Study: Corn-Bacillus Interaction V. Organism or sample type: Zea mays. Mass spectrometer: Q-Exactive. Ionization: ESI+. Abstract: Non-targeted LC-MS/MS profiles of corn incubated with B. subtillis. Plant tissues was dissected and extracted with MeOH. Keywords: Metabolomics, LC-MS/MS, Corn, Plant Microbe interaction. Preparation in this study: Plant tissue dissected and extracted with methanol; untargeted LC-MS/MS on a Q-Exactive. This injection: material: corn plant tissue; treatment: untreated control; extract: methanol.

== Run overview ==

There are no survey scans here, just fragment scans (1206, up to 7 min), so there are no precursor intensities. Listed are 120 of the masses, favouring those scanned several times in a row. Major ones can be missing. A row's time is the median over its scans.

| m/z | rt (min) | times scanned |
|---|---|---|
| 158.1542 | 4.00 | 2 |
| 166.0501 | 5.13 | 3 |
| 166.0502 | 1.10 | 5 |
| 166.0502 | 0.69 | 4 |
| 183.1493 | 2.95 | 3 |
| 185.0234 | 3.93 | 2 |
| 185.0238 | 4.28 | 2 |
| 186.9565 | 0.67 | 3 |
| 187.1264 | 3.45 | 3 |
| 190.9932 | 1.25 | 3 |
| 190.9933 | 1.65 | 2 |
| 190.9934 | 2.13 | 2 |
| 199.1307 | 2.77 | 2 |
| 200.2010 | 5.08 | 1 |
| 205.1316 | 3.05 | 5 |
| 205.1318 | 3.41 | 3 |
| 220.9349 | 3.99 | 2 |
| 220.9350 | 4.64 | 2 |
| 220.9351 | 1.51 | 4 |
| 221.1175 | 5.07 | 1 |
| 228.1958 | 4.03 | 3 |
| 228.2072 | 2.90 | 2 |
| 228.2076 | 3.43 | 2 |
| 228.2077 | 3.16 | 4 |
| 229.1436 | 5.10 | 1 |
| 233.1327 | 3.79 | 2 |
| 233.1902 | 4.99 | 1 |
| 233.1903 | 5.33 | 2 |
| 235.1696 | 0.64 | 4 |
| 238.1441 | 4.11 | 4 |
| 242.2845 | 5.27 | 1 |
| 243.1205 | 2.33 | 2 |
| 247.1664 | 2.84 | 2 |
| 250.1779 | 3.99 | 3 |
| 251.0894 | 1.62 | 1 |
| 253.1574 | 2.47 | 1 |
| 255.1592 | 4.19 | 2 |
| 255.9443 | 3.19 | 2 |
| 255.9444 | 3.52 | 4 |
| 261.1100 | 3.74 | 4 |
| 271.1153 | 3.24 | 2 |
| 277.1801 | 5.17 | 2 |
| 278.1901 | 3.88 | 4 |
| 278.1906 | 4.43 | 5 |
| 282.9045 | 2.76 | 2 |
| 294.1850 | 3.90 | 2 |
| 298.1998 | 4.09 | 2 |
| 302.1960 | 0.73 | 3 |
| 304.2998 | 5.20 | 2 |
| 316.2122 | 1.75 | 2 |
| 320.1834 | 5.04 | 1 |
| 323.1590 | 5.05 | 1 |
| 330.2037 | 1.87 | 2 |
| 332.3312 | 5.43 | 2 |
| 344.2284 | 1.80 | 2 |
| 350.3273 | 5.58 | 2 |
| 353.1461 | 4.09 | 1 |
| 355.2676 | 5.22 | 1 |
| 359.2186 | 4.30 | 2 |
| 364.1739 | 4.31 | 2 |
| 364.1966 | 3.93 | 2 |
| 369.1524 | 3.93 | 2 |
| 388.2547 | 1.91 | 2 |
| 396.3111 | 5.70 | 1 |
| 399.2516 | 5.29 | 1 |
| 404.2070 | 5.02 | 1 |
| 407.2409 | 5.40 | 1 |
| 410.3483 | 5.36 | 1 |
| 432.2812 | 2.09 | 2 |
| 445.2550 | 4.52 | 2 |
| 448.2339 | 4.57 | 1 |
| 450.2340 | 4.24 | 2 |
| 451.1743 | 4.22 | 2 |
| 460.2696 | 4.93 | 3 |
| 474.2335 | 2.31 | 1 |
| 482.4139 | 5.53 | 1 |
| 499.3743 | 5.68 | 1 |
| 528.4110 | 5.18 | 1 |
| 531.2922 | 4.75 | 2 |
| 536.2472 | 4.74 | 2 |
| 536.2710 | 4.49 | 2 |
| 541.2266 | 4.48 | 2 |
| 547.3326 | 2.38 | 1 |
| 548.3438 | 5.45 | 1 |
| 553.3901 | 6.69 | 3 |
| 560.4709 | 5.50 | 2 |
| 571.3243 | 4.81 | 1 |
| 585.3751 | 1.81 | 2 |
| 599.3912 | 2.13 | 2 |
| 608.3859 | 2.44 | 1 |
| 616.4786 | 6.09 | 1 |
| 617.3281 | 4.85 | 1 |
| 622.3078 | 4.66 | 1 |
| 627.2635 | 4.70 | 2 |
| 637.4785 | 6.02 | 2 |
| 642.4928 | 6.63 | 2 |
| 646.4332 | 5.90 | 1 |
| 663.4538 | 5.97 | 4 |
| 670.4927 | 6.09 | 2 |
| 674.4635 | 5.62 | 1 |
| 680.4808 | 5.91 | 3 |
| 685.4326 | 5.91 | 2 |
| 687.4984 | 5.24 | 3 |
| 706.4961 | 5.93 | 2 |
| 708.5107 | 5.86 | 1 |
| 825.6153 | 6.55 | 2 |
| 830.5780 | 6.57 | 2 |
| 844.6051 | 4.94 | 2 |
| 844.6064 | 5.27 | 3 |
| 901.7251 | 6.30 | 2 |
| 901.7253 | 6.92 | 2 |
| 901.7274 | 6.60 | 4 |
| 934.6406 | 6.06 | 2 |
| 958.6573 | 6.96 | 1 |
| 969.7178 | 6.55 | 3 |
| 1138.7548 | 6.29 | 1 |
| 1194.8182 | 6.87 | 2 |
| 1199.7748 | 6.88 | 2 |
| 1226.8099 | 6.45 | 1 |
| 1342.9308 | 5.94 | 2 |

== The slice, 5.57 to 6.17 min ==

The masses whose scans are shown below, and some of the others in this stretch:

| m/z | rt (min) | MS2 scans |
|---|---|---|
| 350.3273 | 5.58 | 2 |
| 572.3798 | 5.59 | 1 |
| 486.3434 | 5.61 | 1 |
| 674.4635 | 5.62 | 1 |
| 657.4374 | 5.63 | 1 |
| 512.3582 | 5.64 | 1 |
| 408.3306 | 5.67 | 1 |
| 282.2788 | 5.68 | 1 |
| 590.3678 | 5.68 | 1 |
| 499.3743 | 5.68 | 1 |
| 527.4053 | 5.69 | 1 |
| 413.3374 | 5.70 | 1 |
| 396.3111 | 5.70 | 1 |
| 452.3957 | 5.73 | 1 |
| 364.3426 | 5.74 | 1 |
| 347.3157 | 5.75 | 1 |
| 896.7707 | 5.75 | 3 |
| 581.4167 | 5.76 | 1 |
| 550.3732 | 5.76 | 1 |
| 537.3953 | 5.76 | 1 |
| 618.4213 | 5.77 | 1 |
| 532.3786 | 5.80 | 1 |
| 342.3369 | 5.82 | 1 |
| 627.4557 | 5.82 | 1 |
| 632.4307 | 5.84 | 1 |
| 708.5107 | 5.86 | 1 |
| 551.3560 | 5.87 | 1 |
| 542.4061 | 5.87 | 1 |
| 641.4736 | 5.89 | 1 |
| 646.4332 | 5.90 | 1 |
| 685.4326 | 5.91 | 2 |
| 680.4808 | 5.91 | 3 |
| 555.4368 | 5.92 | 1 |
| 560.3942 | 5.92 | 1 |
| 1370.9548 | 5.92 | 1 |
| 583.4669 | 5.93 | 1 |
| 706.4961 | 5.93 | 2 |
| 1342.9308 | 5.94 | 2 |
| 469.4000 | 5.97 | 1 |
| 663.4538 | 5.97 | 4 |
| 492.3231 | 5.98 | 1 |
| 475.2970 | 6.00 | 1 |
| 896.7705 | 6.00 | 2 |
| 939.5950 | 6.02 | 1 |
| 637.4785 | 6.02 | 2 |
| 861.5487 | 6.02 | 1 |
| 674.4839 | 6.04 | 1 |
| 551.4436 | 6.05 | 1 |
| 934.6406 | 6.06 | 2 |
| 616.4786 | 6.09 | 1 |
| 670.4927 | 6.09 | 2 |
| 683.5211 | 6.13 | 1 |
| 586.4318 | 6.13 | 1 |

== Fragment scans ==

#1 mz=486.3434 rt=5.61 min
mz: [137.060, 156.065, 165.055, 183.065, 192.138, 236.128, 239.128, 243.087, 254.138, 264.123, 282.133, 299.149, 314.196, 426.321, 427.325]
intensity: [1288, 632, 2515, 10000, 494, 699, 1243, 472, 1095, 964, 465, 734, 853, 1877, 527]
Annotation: Tentative composition C26H48NO7+. Estimated probability 0.83.

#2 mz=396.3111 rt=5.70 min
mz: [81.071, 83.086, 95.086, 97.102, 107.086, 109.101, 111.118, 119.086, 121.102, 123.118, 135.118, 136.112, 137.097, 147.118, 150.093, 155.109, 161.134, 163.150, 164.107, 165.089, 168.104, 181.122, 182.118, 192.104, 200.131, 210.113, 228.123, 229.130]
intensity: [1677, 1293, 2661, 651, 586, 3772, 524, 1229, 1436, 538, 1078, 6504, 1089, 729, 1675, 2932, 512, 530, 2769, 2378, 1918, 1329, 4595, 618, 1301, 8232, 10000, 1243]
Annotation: The ion is C23H42NO4+. Estimated probability 0.97.

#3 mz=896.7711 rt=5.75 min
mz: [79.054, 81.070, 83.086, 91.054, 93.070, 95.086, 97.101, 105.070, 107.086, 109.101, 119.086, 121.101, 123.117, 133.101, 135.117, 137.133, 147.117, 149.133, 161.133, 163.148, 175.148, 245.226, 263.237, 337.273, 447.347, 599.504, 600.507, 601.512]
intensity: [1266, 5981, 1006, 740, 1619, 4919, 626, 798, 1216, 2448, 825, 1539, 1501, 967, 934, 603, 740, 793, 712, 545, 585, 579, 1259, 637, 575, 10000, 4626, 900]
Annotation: Level 3: TG 54:6 | C57H98O6 | [M+NH4]+.

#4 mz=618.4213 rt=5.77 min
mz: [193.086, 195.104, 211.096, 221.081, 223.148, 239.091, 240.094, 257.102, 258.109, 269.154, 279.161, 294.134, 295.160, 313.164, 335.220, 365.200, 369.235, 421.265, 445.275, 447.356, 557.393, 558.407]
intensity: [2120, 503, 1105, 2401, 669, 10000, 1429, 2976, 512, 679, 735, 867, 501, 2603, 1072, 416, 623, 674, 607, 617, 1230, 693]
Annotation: Likely formula C32H56O10 ([M+NH4]+, ion C32H60NO10+). This scan alone may not settle the call. Estimated probability 0.71.

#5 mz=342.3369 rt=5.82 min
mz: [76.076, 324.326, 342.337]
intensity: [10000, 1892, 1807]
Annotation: [M+H]+ of C21H43NO2; a weak lead is N-(2-hydroxypropyl)octadecanamide, CCCCCCCCCCCCCCCCCC(=O)NCC(C)O or something close to it. Estimated probability 0.58.

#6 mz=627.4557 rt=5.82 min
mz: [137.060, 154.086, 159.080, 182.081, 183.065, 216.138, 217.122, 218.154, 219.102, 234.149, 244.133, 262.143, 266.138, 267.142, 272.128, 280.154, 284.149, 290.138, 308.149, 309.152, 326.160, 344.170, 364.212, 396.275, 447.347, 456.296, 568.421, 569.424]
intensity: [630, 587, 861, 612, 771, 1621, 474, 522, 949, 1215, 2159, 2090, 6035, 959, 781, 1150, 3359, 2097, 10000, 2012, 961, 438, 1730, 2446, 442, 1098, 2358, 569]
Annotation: Tentative composition C34H63N2O8+. Estimated probability 0.56.

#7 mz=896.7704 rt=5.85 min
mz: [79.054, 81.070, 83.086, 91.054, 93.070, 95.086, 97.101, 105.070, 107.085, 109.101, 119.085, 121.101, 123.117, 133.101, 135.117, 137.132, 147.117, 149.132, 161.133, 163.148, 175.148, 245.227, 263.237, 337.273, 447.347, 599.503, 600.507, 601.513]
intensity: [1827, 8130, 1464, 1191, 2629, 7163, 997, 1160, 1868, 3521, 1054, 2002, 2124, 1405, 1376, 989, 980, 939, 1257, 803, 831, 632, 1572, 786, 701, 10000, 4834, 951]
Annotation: [M+NH4]+ of TG 54:6, C57H98O6 (rule-based lipid annotation).

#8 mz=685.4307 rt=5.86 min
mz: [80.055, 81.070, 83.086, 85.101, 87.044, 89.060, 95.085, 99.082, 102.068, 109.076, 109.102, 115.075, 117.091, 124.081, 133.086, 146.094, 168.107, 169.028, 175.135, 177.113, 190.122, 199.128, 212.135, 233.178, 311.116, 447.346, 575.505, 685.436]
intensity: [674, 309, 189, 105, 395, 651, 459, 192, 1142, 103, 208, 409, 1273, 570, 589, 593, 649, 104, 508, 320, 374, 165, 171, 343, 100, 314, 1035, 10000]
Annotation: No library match. No formula scored well. Fragments with one fitting formula: 133.086 C6H13O3+, 117.091 C6H13O2+, 115.075 C6H11O2+, 95.085 C7H11+, 89.060 C4H9O2+.

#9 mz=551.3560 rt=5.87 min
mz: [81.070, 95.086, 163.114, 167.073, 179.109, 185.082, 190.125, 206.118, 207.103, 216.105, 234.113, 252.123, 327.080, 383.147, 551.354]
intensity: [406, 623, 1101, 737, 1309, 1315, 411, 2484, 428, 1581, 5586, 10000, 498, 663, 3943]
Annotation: Tentative composition C29H52NaO8+. This scan alone may not settle the call. Much of the strong signal is not assigned to this ion.

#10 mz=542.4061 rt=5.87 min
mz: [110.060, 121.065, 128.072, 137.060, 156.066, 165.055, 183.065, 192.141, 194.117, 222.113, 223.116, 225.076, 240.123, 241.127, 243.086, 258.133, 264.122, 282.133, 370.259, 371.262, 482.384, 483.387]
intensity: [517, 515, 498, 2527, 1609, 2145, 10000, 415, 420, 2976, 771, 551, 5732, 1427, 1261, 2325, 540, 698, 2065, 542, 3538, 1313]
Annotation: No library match. No formula scored well. Losses from the precursor: C2H4O2 to 482.384. Fragments with one fitting formula: 156.066 C7H10NO3+, 110.060 C6H8NO+.

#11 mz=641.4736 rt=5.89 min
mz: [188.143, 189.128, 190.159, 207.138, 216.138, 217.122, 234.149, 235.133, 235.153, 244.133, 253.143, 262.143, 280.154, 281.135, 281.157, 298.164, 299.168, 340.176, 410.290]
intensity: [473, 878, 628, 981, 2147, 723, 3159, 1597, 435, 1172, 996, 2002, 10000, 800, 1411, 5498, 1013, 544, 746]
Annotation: Tentative composition C35H65N2O8+. Estimated probability 0.67.

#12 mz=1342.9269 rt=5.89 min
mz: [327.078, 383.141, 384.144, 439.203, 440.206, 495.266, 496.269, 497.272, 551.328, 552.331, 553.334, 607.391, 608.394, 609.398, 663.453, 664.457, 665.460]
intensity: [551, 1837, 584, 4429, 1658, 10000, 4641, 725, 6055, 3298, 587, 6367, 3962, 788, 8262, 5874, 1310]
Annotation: Tentative composition C84H130NO8P2+. This ion alone may not settle the call. Much of the strong signal is not assigned to this ion.

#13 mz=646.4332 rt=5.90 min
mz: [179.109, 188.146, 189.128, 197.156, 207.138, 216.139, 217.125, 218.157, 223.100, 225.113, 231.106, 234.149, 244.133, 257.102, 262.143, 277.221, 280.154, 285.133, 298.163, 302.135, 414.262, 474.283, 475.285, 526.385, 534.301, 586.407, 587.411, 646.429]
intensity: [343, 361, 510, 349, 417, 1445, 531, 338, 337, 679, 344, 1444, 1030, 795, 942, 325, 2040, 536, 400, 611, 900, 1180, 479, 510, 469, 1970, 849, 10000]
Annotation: Tentative composition C35H61NNaO8+. This scan alone may not settle the call. Estimated probability 0.73.

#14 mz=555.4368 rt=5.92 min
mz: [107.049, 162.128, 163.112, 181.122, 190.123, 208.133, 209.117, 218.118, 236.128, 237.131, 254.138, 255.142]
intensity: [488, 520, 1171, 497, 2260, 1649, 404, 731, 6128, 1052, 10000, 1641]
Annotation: Tentative composition C31H59N2O6+. Estimated probability 0.57.

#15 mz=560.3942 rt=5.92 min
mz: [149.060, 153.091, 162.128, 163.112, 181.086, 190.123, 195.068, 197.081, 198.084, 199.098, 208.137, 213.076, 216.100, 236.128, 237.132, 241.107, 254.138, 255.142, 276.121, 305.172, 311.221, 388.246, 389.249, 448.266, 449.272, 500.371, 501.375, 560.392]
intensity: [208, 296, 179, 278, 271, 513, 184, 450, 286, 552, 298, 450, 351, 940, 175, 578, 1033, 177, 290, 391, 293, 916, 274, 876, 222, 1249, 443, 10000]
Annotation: Likely formula C31H55NO6 ([M+Na]+, ion C31H55NNaO6+). This scan alone may not settle the call. Estimated probability 0.76.

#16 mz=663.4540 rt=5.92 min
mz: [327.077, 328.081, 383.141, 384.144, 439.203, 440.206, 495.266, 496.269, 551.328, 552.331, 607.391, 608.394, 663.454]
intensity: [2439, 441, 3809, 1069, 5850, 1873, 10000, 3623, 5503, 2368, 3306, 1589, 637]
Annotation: [M+H]+ of Tris(2,4-di-tert-butylphenyl)phosphate (C42H63O4P); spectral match. c1cc(C(C)(C)C)cc(C(C)(C)C)c1OP(=O)(Oc1ccc(C(C)(C)C)cc1C(C)(C)C)Oc1ccc(C(C)(C)C)cc1C(C)(C)C

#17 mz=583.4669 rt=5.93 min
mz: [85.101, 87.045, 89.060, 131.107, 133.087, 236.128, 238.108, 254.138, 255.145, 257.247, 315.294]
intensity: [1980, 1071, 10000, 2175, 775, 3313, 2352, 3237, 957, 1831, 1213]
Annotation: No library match. No formula scored well. Fragments with one fitting formula: 131.107 C7H15O2+, 89.060 C4H9O2+, 85.101 C6H13+.

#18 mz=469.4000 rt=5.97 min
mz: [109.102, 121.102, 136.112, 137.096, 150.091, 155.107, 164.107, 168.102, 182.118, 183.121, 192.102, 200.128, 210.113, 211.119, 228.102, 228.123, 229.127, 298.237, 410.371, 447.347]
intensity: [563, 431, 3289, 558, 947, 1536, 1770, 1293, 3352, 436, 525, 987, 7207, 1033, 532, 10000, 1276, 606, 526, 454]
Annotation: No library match. Tentative formulas, best first: C27H53N2O4+, score 0.71. If right, neutral C27H52N2O4, [M+H]+. Fragments with one fitting formula: 164.107 C10H14NO+, 155.107 C9H15O2+, 137.096 C9H13O+, 136.112 C9H14N+.

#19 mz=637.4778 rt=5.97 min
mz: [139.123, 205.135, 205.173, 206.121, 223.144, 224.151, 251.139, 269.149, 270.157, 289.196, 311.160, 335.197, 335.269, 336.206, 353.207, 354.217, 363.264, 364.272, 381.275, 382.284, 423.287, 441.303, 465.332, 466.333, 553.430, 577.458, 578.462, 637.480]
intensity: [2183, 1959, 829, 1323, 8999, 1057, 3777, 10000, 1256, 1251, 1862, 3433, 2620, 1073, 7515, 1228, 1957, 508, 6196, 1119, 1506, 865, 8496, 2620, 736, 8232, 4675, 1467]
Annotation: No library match. Tentative formulas, best first: C36H65N2O7+, score 0.21. Losses from the precursor: C2H4O2 to 577.458. Fragments with one fitting formula: 139.123 C8H15N2+.

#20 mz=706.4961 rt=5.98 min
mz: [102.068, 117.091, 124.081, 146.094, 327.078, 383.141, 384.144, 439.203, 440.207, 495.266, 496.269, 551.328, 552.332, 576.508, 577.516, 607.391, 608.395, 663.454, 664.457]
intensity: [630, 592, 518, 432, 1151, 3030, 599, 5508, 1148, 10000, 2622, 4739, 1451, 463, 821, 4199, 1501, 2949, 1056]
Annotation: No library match. Tentative formulas, best first: C37H74NO7P2+, score 0.12. Fragments with one fitting formula: 117.091 C6H13O2+.

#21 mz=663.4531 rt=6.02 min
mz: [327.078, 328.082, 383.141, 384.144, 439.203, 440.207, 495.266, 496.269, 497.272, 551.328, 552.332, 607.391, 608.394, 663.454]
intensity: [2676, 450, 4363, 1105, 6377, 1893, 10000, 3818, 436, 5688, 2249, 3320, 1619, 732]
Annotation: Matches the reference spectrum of Tris(2,4-di-tert-butylphenyl)phosphate. Formula C42H63O4P, ion [M+H]+, structure CC(C)(C)c1ccc(OP(=O)(Oc2ccc(C(C)(C)C)cc2C(C)(C)C)Oc2ccc(C(C)(C)C)cc2C(C)(C)C)c(C(C)(C)C)c1.

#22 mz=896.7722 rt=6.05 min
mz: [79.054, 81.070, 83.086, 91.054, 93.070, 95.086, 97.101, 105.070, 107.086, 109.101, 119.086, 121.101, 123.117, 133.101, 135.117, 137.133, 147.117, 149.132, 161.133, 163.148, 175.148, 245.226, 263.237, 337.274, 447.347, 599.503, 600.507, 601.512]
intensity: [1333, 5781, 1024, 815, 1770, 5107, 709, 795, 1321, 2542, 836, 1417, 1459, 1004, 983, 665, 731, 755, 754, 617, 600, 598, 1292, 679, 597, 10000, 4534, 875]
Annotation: [M+NH4]+ of TG 54:6, C57H98O6 (rule-based lipid annotation).

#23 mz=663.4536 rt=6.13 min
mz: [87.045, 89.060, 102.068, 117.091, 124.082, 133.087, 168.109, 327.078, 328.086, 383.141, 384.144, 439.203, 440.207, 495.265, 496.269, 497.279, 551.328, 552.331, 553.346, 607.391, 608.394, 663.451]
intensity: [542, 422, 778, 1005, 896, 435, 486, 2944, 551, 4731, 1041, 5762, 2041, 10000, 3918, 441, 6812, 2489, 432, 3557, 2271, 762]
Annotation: Neutral formula C42H63O4P ([M+H]+); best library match Tris(2,4-di-tert-butylphenyl)phosphate, SMILES CC(C)(C)c1ccc(OP(=O)(Oc2ccc(C(C)(C)C)cc2C(C)(C)C)Oc2ccc(C(C)(C)C)cc2C(C)(C)C)c(C(C)(C)C)c1.

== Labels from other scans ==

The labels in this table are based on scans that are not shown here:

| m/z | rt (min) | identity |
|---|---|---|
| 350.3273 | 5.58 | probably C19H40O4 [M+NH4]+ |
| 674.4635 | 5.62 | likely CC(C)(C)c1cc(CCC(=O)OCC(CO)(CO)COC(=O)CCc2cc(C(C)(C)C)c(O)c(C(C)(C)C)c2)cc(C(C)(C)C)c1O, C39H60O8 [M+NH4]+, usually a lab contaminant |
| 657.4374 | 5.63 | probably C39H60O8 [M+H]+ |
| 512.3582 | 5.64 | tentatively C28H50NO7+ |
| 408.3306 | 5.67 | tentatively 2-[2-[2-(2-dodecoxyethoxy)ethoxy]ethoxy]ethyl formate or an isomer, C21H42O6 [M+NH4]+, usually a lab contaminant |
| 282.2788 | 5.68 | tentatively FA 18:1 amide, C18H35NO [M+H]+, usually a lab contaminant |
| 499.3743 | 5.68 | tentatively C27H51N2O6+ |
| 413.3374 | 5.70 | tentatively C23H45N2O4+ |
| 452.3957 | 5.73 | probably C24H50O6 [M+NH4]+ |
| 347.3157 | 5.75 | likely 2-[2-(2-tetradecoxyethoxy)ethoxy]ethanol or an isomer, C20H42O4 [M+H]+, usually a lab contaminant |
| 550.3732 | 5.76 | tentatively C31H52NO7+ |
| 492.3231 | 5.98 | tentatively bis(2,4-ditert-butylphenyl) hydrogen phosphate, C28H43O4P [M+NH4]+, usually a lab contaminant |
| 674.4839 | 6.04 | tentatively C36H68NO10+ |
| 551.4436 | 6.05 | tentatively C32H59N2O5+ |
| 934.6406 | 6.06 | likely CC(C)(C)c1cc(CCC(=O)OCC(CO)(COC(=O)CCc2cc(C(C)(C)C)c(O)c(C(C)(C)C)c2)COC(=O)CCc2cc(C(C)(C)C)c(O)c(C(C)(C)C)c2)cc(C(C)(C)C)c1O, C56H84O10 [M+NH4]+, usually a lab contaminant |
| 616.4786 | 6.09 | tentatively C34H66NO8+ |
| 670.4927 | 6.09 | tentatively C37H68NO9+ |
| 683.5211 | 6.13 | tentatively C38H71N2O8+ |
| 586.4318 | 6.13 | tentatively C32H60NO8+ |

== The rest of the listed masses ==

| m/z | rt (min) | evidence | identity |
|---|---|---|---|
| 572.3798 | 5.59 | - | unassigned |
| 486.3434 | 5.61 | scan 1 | tentatively C26H48NO7+ |
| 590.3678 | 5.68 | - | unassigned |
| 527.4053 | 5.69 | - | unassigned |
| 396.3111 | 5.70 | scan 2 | C23H42NO4+ |
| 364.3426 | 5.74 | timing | probably [M+NH4]+ of the molecule that gives 347.3157 (likely 2-[2-(2-tetradecoxyethoxy)ethoxy]ethanol or an isomer), usually a lab contaminant |
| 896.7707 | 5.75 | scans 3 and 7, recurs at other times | TG 54:6, C57H98O6 [M+NH4]+ (perhaps background, or a peak's tail) |
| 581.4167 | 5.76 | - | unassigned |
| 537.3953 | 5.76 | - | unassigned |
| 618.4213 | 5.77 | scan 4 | probably C32H56O10 [M+NH4]+ |
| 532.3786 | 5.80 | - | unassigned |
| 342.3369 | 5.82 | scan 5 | tentatively N-(2-hydroxypropyl)octadecanamide or an isomer, C21H43NO2 [M+H]+ |
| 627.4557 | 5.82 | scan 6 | tentatively C34H63N2O8+ |
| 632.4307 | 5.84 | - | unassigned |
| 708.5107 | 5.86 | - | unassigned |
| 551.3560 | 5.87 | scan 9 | tentatively C29H52NaO8+ (the spectrum may be mixed) |
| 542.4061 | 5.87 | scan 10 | unassigned |
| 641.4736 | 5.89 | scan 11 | tentatively C35H65N2O8+ |
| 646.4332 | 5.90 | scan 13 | tentatively C35H61NNaO8+ |
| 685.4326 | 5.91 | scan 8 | unassigned |
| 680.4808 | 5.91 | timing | probably [M+NH4]+ of the molecule that gives 663.4538 (putatively Tris(2,4-di-tert-butylphenyl)phosphate), usually a lab contaminant |
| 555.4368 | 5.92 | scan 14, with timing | probably [M+NH4]+ of the molecule that gives 560.3942 (C31H55NO6) |
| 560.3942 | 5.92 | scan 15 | probably C31H55NO6 [M+Na]+ |
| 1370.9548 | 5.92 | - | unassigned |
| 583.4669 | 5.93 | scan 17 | unassigned |
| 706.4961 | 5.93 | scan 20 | unassigned |
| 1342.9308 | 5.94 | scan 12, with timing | probably [2M+NH4]+ of the molecule that gives 663.4538 (putatively Tris(2,4-di-tert-butylphenyl)phosphate), usually a lab contaminant |
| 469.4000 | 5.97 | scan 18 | unassigned |
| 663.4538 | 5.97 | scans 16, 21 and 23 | putatively Tris(2,4-di-tert-butylphenyl)phosphate, C42H63O4P [M+H]+, usually a lab contaminant |
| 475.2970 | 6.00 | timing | probably [M+H]+ of the molecule that gives 492.3231 (C28H43O4P), usually a lab contaminant |
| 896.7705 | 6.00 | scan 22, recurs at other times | TG 54:6, C57H98O6 [M+NH4]+ (perhaps background, or a peak's tail) |
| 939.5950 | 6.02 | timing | probably [M+Na]+ of the molecule that gives 934.6406 (C56H84O10), usually a lab contaminant |
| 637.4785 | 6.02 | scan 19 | unassigned |
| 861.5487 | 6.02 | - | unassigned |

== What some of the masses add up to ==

- At 5.75 min, 2 masses probably come from one molecule, likely 2-[2-(2-tetradecoxyethoxy)ethoxy]ethanol or an isomer (C20H42O4), usually a lab contaminant: 347.3157 [M+H]+ and 364.3426 [M+NH4]+.
- At 5.92 min, 2 masses probably come from one molecule, C31H55NO6: 560.3942 [M+Na]+ and 555.4368 [M+NH4]+.
- At 5.97 min, 3 masses probably come from one molecule, putatively Tris(2,4-di-tert-butylphenyl)phosphate (C42H63O4P), usually a lab contaminant: 663.4538 [M+H]+, 680.4808 [M+NH4]+ and 1342.9308 [2M+NH4]+.
- At 5.98 min, 2 masses probably come from one molecule, tentatively bis(2,4-ditert-butylphenyl) hydrogen phosphate (C28H43O4P), usually a lab contaminant: 492.3231 [M+NH4]+ and 475.2970 [M+H]+.
- At 6.06 min, 2 masses probably come from one molecule, likely CC(C)(C)c1cc(CCC(=O)OCC(CO)(COC(=O)CCc2cc(C(C)(C)C)c(O)c(C(C)(C)C)c2)COC(=O)CCc2cc(C(C)(C)C)c(O)c(C(C)(C)C)c2)cc(C(C)(C)C)c1O (C56H84O10), usually a lab contaminant: 934.6406 [M+NH4]+ and 939.5950 [M+Na]+.